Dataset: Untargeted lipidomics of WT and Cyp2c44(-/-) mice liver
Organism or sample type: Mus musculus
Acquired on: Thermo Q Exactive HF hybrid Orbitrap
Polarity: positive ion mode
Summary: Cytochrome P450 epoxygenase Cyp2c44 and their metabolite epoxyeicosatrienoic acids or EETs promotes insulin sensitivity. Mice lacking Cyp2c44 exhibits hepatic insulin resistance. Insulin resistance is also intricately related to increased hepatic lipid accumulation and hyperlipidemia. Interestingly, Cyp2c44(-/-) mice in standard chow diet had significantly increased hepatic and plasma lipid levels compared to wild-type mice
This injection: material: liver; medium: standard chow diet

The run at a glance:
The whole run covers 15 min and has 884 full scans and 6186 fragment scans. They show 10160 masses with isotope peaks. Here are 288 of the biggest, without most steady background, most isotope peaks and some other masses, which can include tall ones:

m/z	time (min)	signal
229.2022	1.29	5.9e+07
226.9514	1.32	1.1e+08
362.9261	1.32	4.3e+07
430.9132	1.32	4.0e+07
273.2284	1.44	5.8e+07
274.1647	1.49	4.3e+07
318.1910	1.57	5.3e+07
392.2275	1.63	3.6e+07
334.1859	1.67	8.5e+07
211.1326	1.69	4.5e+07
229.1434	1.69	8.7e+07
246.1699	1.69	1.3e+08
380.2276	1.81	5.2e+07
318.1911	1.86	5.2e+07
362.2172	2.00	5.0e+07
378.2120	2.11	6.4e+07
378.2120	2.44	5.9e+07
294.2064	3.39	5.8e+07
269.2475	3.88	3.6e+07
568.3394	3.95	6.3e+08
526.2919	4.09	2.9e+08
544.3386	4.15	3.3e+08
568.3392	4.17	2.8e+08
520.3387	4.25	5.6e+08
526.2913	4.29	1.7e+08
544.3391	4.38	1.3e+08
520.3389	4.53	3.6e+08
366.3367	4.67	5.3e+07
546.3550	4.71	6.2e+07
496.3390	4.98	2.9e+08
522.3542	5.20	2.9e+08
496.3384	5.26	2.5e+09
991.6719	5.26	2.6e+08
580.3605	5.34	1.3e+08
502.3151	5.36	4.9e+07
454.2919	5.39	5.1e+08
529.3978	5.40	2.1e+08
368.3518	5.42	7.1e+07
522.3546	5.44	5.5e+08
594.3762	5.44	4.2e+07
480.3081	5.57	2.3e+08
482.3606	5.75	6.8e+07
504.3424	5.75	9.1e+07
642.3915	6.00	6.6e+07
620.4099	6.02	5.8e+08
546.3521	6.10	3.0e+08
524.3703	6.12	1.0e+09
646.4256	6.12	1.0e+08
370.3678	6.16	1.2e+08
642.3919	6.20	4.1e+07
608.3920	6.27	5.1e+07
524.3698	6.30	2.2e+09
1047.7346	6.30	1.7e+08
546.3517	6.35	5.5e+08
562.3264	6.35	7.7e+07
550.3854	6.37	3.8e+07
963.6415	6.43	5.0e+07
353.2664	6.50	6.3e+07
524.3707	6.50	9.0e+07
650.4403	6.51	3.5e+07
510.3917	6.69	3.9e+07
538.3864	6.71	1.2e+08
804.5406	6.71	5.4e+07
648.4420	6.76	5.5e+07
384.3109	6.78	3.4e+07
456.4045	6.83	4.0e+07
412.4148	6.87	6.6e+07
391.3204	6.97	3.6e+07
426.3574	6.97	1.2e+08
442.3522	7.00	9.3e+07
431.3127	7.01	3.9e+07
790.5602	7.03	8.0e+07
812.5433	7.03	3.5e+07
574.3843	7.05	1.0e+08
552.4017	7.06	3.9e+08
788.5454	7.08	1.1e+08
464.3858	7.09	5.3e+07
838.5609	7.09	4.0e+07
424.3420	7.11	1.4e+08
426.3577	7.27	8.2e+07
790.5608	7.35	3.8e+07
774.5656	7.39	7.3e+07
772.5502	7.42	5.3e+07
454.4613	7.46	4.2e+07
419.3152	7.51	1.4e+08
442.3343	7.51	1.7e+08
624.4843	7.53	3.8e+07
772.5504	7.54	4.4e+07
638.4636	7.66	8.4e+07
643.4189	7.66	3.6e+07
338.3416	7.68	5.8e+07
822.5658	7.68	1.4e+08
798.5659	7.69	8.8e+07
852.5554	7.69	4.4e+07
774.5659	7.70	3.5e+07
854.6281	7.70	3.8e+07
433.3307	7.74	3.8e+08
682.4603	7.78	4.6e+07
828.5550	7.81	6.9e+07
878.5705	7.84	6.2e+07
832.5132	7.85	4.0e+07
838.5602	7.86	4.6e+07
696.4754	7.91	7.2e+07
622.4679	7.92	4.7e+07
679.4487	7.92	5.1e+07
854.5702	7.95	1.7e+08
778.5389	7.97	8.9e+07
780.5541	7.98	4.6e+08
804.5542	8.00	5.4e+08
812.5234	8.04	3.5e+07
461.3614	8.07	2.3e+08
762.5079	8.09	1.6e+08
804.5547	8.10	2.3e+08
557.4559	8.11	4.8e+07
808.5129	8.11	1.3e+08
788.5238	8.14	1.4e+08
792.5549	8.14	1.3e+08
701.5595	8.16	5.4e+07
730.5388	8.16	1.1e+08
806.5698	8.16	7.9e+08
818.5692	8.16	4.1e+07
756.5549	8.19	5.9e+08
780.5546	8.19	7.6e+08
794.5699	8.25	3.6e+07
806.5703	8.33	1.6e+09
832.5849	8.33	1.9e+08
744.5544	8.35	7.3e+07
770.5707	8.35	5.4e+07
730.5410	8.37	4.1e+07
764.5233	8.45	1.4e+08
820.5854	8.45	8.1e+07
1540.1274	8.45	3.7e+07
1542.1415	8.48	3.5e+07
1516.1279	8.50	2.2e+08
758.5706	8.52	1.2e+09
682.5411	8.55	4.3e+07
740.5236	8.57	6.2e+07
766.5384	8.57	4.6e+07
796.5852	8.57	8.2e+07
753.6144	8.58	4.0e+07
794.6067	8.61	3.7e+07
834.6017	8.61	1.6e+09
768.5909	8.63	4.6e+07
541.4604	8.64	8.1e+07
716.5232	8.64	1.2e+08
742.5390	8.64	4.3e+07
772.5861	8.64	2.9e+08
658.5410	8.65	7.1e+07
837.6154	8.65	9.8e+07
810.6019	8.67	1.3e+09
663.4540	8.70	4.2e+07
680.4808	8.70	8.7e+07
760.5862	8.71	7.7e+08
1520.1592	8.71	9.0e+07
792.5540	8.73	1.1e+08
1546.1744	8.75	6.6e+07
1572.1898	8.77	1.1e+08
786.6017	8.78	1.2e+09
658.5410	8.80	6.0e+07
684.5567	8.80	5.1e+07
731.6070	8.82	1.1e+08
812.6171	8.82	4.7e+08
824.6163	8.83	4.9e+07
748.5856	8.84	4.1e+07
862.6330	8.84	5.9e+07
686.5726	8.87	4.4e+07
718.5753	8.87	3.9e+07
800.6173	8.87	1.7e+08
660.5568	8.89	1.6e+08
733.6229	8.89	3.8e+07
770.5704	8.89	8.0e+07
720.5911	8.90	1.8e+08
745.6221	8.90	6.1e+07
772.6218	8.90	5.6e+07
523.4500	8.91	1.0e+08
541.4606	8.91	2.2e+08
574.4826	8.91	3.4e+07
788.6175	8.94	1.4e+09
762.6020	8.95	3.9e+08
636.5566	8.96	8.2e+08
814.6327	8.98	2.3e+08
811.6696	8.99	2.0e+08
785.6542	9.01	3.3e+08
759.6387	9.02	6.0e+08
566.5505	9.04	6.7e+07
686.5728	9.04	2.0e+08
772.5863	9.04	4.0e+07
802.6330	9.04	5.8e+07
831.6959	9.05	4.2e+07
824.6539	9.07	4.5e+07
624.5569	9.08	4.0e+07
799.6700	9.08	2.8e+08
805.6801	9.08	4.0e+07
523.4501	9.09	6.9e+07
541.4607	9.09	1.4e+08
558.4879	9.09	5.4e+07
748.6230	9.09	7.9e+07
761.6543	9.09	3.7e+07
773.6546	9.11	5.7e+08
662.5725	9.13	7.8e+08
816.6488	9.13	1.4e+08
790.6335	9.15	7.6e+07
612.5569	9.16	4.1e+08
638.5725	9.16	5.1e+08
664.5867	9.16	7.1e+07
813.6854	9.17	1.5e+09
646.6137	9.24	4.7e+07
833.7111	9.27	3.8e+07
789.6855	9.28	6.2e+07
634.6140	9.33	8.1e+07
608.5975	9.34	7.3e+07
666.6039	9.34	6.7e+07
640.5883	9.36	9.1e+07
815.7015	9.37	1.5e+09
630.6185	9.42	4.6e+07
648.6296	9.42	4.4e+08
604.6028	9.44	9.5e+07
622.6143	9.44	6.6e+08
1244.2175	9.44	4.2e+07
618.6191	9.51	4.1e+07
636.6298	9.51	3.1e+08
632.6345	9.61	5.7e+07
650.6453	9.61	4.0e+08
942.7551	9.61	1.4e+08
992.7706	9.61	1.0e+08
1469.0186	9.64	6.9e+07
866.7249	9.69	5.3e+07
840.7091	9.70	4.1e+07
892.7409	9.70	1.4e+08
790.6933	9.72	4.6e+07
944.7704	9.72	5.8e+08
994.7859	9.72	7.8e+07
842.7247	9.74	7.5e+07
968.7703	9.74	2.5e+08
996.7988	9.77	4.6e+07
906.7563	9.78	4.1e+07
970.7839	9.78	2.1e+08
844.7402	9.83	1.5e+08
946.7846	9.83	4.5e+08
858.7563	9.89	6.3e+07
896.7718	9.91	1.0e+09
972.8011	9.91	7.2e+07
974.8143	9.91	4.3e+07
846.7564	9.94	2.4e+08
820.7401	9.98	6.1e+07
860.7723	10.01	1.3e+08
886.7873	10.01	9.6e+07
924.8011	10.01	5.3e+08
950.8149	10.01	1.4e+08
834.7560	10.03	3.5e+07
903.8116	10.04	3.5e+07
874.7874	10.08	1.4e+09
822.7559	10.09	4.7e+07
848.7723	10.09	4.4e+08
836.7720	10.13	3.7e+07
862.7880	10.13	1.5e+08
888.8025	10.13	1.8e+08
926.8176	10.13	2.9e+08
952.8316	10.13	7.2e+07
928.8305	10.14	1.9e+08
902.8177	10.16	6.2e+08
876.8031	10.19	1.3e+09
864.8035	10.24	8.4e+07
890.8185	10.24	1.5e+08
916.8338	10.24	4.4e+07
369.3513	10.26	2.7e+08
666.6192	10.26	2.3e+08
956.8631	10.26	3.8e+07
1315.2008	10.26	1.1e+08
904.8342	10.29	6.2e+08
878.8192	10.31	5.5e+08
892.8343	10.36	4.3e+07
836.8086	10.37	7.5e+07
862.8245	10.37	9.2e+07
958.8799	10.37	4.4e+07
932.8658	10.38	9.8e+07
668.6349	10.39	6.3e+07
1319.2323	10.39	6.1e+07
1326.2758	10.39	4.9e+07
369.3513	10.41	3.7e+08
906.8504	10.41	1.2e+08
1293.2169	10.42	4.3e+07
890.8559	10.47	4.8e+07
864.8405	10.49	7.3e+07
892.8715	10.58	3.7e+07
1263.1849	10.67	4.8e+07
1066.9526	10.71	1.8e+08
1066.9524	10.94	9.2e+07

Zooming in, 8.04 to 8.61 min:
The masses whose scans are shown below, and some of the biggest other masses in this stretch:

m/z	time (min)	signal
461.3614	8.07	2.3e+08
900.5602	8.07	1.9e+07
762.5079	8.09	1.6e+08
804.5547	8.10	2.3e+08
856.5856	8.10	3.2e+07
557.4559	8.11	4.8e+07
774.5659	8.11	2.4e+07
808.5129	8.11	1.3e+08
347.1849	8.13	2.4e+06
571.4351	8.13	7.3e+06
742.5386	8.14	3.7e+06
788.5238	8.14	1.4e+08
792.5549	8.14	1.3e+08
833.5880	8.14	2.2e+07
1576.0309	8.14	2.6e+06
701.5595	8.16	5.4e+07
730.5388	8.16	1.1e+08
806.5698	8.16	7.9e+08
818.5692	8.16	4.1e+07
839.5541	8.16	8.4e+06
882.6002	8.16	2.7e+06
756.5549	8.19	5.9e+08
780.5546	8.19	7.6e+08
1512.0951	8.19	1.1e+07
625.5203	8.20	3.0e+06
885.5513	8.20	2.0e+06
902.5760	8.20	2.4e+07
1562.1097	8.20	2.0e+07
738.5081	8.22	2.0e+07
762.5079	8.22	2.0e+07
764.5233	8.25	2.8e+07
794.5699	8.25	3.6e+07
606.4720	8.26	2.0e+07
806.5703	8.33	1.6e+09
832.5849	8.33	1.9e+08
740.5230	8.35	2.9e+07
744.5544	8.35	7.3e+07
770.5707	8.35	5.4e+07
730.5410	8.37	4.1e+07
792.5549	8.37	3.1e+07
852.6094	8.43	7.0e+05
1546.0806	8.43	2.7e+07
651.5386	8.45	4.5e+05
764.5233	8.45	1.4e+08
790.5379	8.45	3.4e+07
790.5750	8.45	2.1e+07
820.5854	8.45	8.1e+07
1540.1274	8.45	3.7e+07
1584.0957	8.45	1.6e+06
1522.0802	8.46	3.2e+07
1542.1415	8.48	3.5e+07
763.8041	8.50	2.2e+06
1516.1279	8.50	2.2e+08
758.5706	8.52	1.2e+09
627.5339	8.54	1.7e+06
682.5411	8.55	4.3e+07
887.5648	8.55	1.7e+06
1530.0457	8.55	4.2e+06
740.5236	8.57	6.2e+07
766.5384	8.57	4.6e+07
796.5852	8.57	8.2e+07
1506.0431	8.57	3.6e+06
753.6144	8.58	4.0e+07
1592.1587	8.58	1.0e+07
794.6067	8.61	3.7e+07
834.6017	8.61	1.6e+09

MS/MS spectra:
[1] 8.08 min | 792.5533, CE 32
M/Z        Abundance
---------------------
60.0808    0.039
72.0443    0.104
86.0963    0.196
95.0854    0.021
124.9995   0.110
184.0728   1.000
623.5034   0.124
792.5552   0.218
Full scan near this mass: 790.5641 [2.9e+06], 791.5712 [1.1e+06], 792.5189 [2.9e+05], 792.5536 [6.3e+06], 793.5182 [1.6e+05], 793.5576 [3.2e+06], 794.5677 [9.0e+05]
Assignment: The ion is C45H79NO8P+.
Fragment ions:
m/z 792.5552 C45H79NO8P+ (precursor)
m/z 184.0728 C5H15NO4P+
m/z 124.9995 C2H6O4P+
m/z 86.0963 C5H12N+
m/z 72.0443 C3H6NO+

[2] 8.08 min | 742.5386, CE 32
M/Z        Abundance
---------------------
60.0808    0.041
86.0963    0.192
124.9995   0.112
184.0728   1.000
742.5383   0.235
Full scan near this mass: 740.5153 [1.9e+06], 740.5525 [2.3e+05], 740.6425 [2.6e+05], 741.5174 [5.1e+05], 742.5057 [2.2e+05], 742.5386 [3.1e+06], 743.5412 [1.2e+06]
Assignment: The ion is C41H77NO8P+. Class: Glycerophospholipids.
Fragment ions:
m/z 742.5383 C41H77NO8P+ (precursor)
m/z 184.0728 C5H15NO4P+
m/z 124.9995 C2H6O4P+
m/z 86.0963 C5H12N+
m/z 60.0808 C3H10N+

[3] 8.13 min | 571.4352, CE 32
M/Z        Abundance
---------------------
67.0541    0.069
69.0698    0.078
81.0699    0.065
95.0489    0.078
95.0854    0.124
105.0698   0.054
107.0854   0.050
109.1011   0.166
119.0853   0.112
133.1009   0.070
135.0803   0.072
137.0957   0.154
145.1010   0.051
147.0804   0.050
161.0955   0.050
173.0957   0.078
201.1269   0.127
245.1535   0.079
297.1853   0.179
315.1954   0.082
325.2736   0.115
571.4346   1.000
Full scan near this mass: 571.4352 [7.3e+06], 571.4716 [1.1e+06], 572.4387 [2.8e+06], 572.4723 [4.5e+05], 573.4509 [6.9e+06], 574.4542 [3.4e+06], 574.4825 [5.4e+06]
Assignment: Ranked ion formulas (unconfirmed): C36H59O5+, score 0.88. If C36H59O5+: peaks explained: 325.2736 C20H37O3+, 315.1954 C20H27O3+, 297.1853 C20H25O2+, 245.1535 C16H21O2+, 201.1269 C14H17O+, 173.0957 C12H13O+, 161.0955 C11H13O+, 147.0804 C10H11O+, 145.1010 C11H13+, 137.0957 C9H13O+, 135.0803 C9H11O+, 133.1009 C10H13+, 119.0853 C9H11+, 109.1011 C8H13+, 107.0854 C8H11+, 105.0698 C8H9+, 95.0854 C7H11+, 95.0489 C6H7O+, 81.0699 C6H9+, 69.0698 C5H9+, 67.0541 C5H7+.

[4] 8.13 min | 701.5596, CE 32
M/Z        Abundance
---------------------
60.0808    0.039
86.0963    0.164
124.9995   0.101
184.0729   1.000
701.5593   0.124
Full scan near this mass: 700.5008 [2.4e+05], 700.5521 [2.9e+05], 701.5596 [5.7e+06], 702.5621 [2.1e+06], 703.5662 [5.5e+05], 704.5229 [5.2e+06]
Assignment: sphingomyelin; SM 34:2;O2; C39H77N2O6P; [M+H]+.
Fragment ions:
m/z 701.5593 C39H78N2O6P+ (precursor)
m/z 184.0729 C5H15NO4P+
m/z 124.9995 C2H6O4P+
m/z 86.0963 C5H12N+

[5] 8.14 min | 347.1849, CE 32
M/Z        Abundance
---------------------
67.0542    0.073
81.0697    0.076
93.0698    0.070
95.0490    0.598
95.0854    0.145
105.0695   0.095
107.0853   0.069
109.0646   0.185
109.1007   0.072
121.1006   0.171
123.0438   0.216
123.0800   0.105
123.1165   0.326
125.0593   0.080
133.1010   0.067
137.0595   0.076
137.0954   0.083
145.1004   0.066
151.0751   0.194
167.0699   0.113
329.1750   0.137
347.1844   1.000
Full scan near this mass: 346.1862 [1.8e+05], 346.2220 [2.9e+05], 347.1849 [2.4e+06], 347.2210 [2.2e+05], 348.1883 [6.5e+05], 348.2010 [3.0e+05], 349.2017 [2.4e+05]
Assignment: The ion is C20H27O5+.
Fragment ions:
m/z 347.1844 C20H27O5+ (precursor)
m/z 329.1750 C20H25O4+ (loss of H2O)
m/z 167.0699 C9H11O3+
m/z 151.0751 C9H11O2+
m/z 145.1004 C11H13+
m/z 137.0954 C9H13O+
m/z 137.0595 C8H9O2+
m/z 133.1010 C10H13+
m/z 125.0593 C7H9O2+
m/z 123.0438 C7H7O2+
m/z 109.1007 C8H13+
m/z 109.0646 C7H9O+
m/z 107.0853 C8H11+
m/z 105.0695 C8H9+
m/z 95.0854 C7H11+
m/z 95.0490 C6H7O+
m/z 93.0698 C7H9+
m/z 81.0697 C6H9+
m/z 67.0542 C5H7+

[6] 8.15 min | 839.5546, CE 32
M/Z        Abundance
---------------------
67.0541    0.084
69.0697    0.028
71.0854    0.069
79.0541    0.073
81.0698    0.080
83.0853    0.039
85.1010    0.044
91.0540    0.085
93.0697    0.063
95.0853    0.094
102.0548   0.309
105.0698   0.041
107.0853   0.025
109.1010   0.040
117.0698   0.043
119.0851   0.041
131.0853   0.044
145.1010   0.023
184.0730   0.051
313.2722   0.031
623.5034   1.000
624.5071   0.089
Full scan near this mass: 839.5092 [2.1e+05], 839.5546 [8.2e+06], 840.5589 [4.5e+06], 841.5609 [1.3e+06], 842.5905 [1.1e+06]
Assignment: Best ion formula, uncertain: C45H80N2O10P+.
Fragment ions:
m/z 184.0730 C5H15NO4P+
m/z 131.0853 C10H11+
m/z 119.0851 C9H11+
m/z 117.0698 C9H9+
m/z 105.0698 C8H9+
m/z 102.0548 C4H8NO2+
m/z 95.0853 C7H11+
m/z 93.0697 C7H9+
m/z 91.0540 C7H7+
m/z 85.1010 C6H13+
m/z 81.0698 C6H9+
m/z 79.0541 C6H7+
m/z 71.0854 C5H11+
m/z 67.0541 C5H7+
Chance of each structure for C45H76NO10P [M+NH4]+:
CCC=CCC=CCC=CCC=CCC=CCC=CCCC(=O)OC(COC(=O)CCCCCCCCCCCCCCC)COP(=O)(O)OCCNCC(=O)O (in silico), p=0.16
something else, p=0.84

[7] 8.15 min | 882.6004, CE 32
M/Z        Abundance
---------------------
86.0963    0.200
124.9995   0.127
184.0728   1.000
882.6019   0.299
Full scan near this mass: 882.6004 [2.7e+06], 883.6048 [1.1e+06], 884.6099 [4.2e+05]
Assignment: Level 3: PC 44:10 | C52H84NO8P | [M+H]+.
Fragment ions:
m/z 882.6019 C52H85NO8P+ (precursor)
m/z 184.0728 C5H15NO4P+
m/z 124.9995 C2H6O4P+
m/z 86.0963 C5H12N+

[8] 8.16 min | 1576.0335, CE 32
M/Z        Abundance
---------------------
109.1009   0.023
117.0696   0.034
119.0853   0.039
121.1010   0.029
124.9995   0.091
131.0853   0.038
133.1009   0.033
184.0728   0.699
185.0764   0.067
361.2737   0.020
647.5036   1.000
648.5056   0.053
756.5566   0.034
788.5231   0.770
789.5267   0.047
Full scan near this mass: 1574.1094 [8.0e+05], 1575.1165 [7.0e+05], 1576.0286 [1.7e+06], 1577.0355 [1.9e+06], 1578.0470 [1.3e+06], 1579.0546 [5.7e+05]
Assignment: Best ion formula, uncertain: C90H149N2O16P2+. Another ion of the same compound would help confirm this. Some main peaks are unassigned, so the spectrum may be mixed.

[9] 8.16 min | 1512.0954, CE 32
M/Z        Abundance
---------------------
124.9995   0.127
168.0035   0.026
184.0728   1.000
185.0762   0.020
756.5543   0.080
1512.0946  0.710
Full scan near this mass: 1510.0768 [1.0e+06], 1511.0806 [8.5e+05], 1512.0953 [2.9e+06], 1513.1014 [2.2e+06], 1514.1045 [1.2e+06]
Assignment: Lipid PC 34:3 (C42H78NO8P, [2M+H]+); chains and positions are not fixed. Another ion of the same compound would help confirm this.
Fragment ions:
m/z 1512.0946 C84H157N2O16P2+ (precursor)
m/z 184.0728 C5H15NO4P+
m/z 124.9995 C2H6O4P+

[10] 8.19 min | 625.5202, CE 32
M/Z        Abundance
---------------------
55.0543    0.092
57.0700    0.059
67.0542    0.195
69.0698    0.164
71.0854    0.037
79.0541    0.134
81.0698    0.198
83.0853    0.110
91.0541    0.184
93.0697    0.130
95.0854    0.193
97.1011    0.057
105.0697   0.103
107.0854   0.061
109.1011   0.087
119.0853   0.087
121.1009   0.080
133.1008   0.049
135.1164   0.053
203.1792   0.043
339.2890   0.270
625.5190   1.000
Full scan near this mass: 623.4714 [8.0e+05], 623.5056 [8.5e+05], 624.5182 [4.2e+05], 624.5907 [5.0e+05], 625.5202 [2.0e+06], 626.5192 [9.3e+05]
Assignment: C41H69O4+; most likely C41H70O5 as [M+H-H2O]+. No structure assigned.
Fragment ions:
m/z 625.5190 C41H69O4+ (precursor)
m/z 339.2890 C21H39O3+
m/z 203.1792 C15H23+
m/z 135.1164 C10H15+
m/z 133.1008 C10H13+
m/z 119.0853 C9H11+
m/z 109.1011 C8H13+
m/z 107.0854 C8H11+
m/z 105.0697 C8H9+
m/z 97.1011 C7H13+
m/z 95.0854 C7H11+
m/z 93.0697 C7H9+
m/z 91.0541 C7H7+
m/z 83.0853 C6H11+
m/z 81.0698 C6H9+
m/z 79.0541 C6H7+
m/z 71.0854 C5H11+
m/z 69.0698 C5H9+
m/z 67.0542 C5H7+
m/z 57.0700 C4H9+
m/z 55.0543 C4H7+

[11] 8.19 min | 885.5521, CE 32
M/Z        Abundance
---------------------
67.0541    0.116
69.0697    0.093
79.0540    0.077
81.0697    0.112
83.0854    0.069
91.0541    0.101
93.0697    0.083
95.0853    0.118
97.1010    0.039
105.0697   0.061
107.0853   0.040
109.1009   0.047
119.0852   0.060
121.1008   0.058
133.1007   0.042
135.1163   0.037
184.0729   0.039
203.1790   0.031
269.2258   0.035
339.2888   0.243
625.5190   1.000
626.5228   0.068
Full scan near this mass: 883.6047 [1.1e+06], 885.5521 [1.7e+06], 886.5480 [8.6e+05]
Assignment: C47H82O13P+; most likely C47H81O13P as [M+H]+. No structure assigned. Class: Glycerophospholipids.
Fragment ions:
m/z 339.2888 C21H39O3+
m/z 133.1007 C10H13+
m/z 119.0852 C9H11+
m/z 109.1009 C8H13+
m/z 105.0697 C8H9+
m/z 95.0853 C7H11+
m/z 93.0697 C7H9+
m/z 91.0541 C7H7+
m/z 83.0854 C6H11+
m/z 81.0697 C6H9+
m/z 79.0540 C6H7+
m/z 69.0697 C5H9+
m/z 67.0541 C5H7+

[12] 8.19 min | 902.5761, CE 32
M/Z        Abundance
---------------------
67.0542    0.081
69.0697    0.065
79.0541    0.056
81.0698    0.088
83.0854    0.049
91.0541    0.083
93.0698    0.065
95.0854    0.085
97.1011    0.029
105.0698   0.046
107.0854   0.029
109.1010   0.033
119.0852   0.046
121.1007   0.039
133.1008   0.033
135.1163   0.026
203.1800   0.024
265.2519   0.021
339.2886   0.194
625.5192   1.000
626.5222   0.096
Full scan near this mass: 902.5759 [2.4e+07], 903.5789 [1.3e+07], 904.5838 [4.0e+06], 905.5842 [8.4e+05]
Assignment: Comes out with scan 11, and together they fit one molecule, C47H81O13P, as [M+H]+ there and [M+NH4]+ here. Fragments are those of a phosphatidylinositol. Mass fits PI 38:5, C47H81O13P, as [M+NH4]+.
Fragment ions:
m/z 339.2886 C21H39O3+
m/z 119.0852 C9H11+
m/z 105.0698 C8H9+
m/z 95.0854 C7H11+
m/z 93.0698 C7H9+
m/z 91.0541 C7H7+
m/z 83.0854 C6H11+
m/z 81.0698 C6H9+
m/z 79.0541 C6H7+
m/z 69.0697 C5H9+
m/z 67.0542 C5H7+

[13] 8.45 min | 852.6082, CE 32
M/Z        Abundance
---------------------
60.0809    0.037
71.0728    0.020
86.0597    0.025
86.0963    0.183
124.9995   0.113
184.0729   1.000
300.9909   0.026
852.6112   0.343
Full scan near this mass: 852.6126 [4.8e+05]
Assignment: Likely the lipid PC 40:5;O (C48H86NO9P, [M+H]+).
Fragment ions:
m/z 852.6112 C48H87NO9P+ (precursor)
m/z 184.0729 C5H15NO4P+
m/z 124.9995 C2H6O4P+
m/z 86.0963 C5H12N+

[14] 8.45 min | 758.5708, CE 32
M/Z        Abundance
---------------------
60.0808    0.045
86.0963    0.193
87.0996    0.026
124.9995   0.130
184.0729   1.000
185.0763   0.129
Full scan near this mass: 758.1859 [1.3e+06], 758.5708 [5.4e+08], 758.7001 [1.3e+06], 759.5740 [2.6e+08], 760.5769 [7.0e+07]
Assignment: PC 34:2, C42H80NO8P, [M+H]+; phosphatidylcholine by its class-specific fragments.
Fragment ions:
m/z 184.0729 C5H15NO4P+
m/z 124.9995 C2H6O4P+
m/z 86.0963 C5H12N+
m/z 60.0808 C3H10N+

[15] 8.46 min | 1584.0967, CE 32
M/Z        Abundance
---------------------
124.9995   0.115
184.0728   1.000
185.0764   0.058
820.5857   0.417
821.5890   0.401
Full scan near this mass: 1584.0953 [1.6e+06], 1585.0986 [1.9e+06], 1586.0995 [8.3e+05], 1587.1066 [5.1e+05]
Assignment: Tentatively PE-NMe2(22:6(4Z,7Z,10Z,13Z,16Z,19Z)/16:0), CCC=CCC=CCC=CCC=CCC=CCC=CCCC(=O)OCC(COP(=O)(O)OCCN(C)C)OC(=O)CCCCCCCCCCCCCCC or a related isomer (C45H78NO8P, [2M+H]+). Another ion of the same compound would help confirm this.
Fragment ions:
m/z 184.0728 C5H15NO4P+
m/z 124.9995 C2H6O4P+

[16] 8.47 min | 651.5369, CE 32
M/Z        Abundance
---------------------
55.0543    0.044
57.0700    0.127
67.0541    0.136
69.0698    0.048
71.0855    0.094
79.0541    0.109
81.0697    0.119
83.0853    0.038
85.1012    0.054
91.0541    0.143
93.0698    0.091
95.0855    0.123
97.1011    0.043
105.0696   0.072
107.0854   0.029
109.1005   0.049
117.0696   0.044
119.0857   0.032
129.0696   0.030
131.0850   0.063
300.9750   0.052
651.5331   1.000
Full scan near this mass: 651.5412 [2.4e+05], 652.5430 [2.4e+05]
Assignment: Best ion formula, uncertain: C43H71O4+.
Fragment ions:
m/z 651.5331 C43H71O4+ (precursor)
m/z 131.0850 C10H11+
m/z 129.0696 C10H9+
m/z 119.0857 C9H11+
m/z 117.0696 C9H9+
m/z 109.1005 C8H13+
m/z 107.0854 C8H11+
m/z 105.0696 C8H9+
m/z 97.1011 C7H13+
m/z 95.0855 C7H11+
m/z 93.0698 C7H9+
m/z 91.0541 C7H7+
m/z 85.1012 C6H13+
m/z 83.0853 C6H11+
m/z 81.0697 C6H9+
m/z 79.0541 C6H7+
m/z 71.0855 C5H11+
m/z 69.0698 C5H9+
m/z 67.0541 C5H7+
m/z 57.0700 C4H9+
m/z 55.0543 C4H7+

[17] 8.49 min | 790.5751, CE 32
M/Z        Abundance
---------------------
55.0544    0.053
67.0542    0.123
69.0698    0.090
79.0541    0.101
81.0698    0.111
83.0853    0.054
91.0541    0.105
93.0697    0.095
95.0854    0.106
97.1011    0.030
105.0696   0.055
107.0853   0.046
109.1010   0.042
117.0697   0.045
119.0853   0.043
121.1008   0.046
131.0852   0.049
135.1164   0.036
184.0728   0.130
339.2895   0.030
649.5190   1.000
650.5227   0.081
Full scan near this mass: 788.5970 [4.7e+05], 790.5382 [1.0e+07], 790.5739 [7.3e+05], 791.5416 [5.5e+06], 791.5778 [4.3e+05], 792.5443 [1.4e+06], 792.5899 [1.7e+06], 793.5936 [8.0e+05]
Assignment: Likely the lipid PC O-36:4 (C44H82NO7P, [M+Na]+). Another ion of the same compound would help confirm this. The spectrum may be mixed.
Fragment ions:
m/z 131.0852 C10H11+
m/z 119.0853 C9H11+
m/z 117.0697 C9H9+
m/z 109.1010 C8H13+
m/z 107.0853 C8H11+
m/z 105.0696 C8H9+
m/z 95.0854 C7H11+
m/z 93.0697 C7H9+
m/z 91.0541 C7H7+
m/z 83.0853 C6H11+
m/z 81.0698 C6H9+
m/z 79.0541 C6H7+
m/z 69.0698 C5H9+
m/z 67.0542 C5H7+
m/z 55.0544 C4H7+

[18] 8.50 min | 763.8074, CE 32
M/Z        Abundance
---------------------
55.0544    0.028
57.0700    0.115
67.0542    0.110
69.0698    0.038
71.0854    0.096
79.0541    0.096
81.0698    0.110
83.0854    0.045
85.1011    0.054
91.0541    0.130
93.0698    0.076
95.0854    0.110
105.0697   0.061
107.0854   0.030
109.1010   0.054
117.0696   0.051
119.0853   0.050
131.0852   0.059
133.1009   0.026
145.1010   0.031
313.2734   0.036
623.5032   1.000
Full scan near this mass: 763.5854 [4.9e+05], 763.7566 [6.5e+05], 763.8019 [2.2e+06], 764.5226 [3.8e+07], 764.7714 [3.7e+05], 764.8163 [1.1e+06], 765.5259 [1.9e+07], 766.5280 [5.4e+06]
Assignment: Low-mass fragments fit 131.0852 C10H11+, 119.0853 C9H11+, 117.0696 C9H9+, 109.1010 C8H13+, 105.0697 C8H9+, 95.0854 C7H11+, 93.0698 C7H9+, 91.0541 C7H7+, 85.1011 C6H13+, 81.0698 C6H9+, 79.0541 C6H7+, 71.0854 C5H11+, 67.0542 C5H7+, 57.0700 C4H9+.

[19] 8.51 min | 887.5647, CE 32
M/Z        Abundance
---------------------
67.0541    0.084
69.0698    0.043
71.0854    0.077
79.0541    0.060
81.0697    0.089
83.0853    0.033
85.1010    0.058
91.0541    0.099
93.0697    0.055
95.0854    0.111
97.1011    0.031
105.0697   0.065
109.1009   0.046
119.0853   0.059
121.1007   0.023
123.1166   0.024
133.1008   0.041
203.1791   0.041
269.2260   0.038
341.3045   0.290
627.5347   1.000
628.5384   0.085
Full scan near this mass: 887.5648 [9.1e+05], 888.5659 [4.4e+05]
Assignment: Likely the lipid PI 38:4 (C47H83O13P, [M+H]+).
Fragment ions:
m/z 627.5347 C41H71O4+
m/z 341.3045 C21H41O3+
m/z 203.1791 C15H23+
m/z 133.1008 C10H13+
m/z 119.0853 C9H11+
m/z 109.1009 C8H13+
m/z 105.0697 C8H9+
m/z 95.0854 C7H11+
m/z 93.0697 C7H9+
m/z 91.0541 C7H7+
m/z 85.1010 C6H13+
m/z 81.0697 C6H9+
m/z 79.0541 C6H7+
m/z 71.0854 C5H11+
m/z 69.0698 C5H9+
m/z 67.0541 C5H7+

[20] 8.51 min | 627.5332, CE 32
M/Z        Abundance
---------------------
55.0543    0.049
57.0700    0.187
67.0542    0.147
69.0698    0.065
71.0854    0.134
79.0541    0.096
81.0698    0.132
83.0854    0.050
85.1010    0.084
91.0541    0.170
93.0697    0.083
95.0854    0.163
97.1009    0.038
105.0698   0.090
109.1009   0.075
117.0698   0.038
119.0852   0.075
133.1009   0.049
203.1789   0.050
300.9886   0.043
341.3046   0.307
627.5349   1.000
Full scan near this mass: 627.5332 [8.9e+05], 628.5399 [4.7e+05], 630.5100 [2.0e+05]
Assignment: Comes out with scan 19, which has this ion among its fragments, so it may be a piece broken off in the ion source. From this scan alone: Best ion formula, uncertain: C41H71O4+.
Fragment ions:
m/z 627.5349 C41H71O4+ (precursor)
m/z 341.3046 C21H41O3+
m/z 203.1789 C15H23+
m/z 133.1009 C10H13+
m/z 119.0852 C9H11+
m/z 117.0698 C9H9+
m/z 109.1009 C8H13+
m/z 105.0698 C8H9+
m/z 97.1009 C7H13+
m/z 95.0854 C7H11+
m/z 93.0697 C7H9+
m/z 91.0541 C7H7+
m/z 85.1010 C6H13+
m/z 83.0854 C6H11+
m/z 81.0698 C6H9+
m/z 79.0541 C6H7+
m/z 71.0854 C5H11+
m/z 69.0698 C5H9+
m/z 67.0542 C5H7+
m/z 57.0700 C4H9+
m/z 55.0543 C4H7+

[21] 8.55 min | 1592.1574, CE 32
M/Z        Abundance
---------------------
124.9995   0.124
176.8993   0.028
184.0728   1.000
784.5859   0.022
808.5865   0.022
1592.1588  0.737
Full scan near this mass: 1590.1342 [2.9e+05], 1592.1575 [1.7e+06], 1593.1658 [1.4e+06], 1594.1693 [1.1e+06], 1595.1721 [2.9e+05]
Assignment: Best ion formula, uncertain: C90H165N2O16P2+.
Fragment ions:
m/z 1592.1588 C90H165N2O16P2+ (precursor)
m/z 184.0728 C5H15NO4P+
m/z 124.9995 C2H6O4P+

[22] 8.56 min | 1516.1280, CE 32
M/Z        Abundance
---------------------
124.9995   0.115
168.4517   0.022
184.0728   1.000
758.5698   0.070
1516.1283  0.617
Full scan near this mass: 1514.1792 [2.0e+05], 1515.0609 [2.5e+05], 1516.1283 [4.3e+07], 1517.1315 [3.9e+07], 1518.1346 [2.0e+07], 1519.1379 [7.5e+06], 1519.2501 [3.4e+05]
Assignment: Elutes with scan 14, and together they fit one molecule, C42H80NO8P, as [M+H]+ there and [2M+H]+ here. A weak lead: PC 34:2, C42H80NO8P, [2M+H]+. Another ion of the same compound would help confirm this.
Fragment ions:
m/z 1516.1283 C84H161N2O16P2+ (precursor)
m/z 184.0728 C5H15NO4P+
m/z 124.9995 C2H6O4P+

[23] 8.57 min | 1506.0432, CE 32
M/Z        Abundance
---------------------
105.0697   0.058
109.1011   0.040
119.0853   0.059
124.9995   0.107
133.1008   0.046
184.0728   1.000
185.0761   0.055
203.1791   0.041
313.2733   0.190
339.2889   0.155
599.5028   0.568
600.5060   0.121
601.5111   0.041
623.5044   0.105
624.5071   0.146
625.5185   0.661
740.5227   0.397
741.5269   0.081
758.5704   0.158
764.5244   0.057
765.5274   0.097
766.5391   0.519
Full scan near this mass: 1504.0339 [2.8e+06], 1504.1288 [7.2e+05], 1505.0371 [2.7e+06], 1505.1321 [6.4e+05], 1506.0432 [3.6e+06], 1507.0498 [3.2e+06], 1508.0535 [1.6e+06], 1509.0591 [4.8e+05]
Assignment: Best ion formula, uncertain: C82H152N2NaO16P2+. Another ion of the same compound would help confirm this. Some main peaks are unassigned, so the spectrum may be mixed.

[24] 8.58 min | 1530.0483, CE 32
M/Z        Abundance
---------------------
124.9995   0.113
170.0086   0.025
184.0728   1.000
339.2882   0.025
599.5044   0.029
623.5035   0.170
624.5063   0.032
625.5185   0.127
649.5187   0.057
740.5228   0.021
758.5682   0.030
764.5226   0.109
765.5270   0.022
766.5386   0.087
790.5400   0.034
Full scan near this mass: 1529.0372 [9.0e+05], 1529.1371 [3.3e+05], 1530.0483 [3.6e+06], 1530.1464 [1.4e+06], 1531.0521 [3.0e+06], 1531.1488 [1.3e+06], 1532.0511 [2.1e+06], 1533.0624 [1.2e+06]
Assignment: Best ion formula, uncertain: C84H152N2NaO16P2+.

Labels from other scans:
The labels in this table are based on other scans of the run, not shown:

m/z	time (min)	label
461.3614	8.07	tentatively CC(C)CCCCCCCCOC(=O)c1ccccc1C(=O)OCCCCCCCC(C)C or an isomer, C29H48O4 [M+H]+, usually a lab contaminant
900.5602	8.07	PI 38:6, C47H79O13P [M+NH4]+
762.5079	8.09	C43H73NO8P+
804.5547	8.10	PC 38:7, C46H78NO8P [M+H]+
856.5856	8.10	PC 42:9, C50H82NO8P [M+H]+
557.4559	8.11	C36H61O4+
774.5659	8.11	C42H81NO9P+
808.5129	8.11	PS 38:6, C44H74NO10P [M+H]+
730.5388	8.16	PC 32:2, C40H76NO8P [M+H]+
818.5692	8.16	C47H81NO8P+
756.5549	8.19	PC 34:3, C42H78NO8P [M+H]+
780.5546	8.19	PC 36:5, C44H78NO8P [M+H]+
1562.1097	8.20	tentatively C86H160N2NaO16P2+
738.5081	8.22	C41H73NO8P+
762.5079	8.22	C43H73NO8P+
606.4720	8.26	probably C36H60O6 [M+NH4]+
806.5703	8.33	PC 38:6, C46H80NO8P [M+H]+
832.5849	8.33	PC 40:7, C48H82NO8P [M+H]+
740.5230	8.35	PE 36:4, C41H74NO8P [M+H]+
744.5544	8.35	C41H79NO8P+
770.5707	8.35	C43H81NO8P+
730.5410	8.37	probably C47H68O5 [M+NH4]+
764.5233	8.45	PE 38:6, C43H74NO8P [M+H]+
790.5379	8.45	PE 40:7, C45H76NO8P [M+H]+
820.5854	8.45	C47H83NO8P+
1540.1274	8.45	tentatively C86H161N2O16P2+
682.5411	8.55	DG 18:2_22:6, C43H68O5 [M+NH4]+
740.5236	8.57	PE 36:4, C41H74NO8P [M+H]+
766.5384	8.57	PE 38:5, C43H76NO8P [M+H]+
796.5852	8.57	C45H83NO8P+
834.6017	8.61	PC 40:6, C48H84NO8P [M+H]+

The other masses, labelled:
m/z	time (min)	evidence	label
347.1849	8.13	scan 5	C20H27O5+
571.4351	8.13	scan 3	unassigned
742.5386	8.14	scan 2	C41H77NO8P+
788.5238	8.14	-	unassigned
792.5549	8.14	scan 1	C45H79NO8P+
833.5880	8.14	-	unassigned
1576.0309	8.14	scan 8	tentatively C90H149N2O16P2+ (the spectrum may be mixed)
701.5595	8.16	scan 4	SM 34:2;O2, C39H77N2O6P [M+H]+
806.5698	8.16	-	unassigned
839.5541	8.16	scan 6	tentatively C45H80N2O10P+
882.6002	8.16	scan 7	PC 44:10, C52H84NO8P [M+H]+
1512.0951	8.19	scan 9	likely PC 34:3, C42H78NO8P [2M+H]+
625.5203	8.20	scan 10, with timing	C41H69O4+, probably an in-source fragment of the molecule that gives 902.5760 (PI 38:5)
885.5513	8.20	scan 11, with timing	probably [M+H]+ of the molecule that gives 902.5760 (PI 38:5)
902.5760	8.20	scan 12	PI 38:5, C47H81O13P [M+NH4]+
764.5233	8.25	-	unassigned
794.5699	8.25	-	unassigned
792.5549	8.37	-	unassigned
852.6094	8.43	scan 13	likely PC 40:5;O, C48H86NO9P [M+H]+
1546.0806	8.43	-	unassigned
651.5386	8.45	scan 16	tentatively C43H71O4+
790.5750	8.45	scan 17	likely PC O-36:4, C44H82NO7P [M+Na]+ (the spectrum may be mixed)
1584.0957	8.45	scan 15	tentatively PE-NMe2(22:6(4Z,7Z,10Z,13Z,16Z,19Z)/16:0) or an isomer, C45H78NO8P [2M+H]+
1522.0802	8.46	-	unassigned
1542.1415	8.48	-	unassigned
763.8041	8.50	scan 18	unassigned
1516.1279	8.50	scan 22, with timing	probably [2M+H]+ of the molecule that gives 758.5706 (PC 34:2)
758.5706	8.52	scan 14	PC 34:2, C42H80NO8P [M+H]+
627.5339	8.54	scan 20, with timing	C41H71O4+, probably an in-source fragment of the molecule that gives 887.5648 (likely PI 38:4)
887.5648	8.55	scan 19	likely PI 38:4, C47H83O13P [M+H]+
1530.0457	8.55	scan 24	tentatively C84H152N2NaO16P2+
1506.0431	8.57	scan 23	tentatively C82H152N2NaO16P2+ (the spectrum may be mixed)
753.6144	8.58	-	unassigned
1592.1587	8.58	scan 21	tentatively C90H165N2O16P2+
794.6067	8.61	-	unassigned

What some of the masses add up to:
- At 8.20 min, 3 masses probably come from one molecule, PI 38:5 (C47H81O13P): 902.5760 [M+NH4]+, 885.5513 [M+H]+ and 625.5203 fragment.
- At 8.52 min, 2 masses probably come from one molecule, PC 34:2 (C42H80NO8P): 758.5706 [M+H]+ and 1516.1279 [2M+H]+.
- At 8.55 min, 2 masses probably come from one molecule, likely PI 38:4 (C47H83O13P): 887.5648 [M+H]+ and 627.5339 fragment.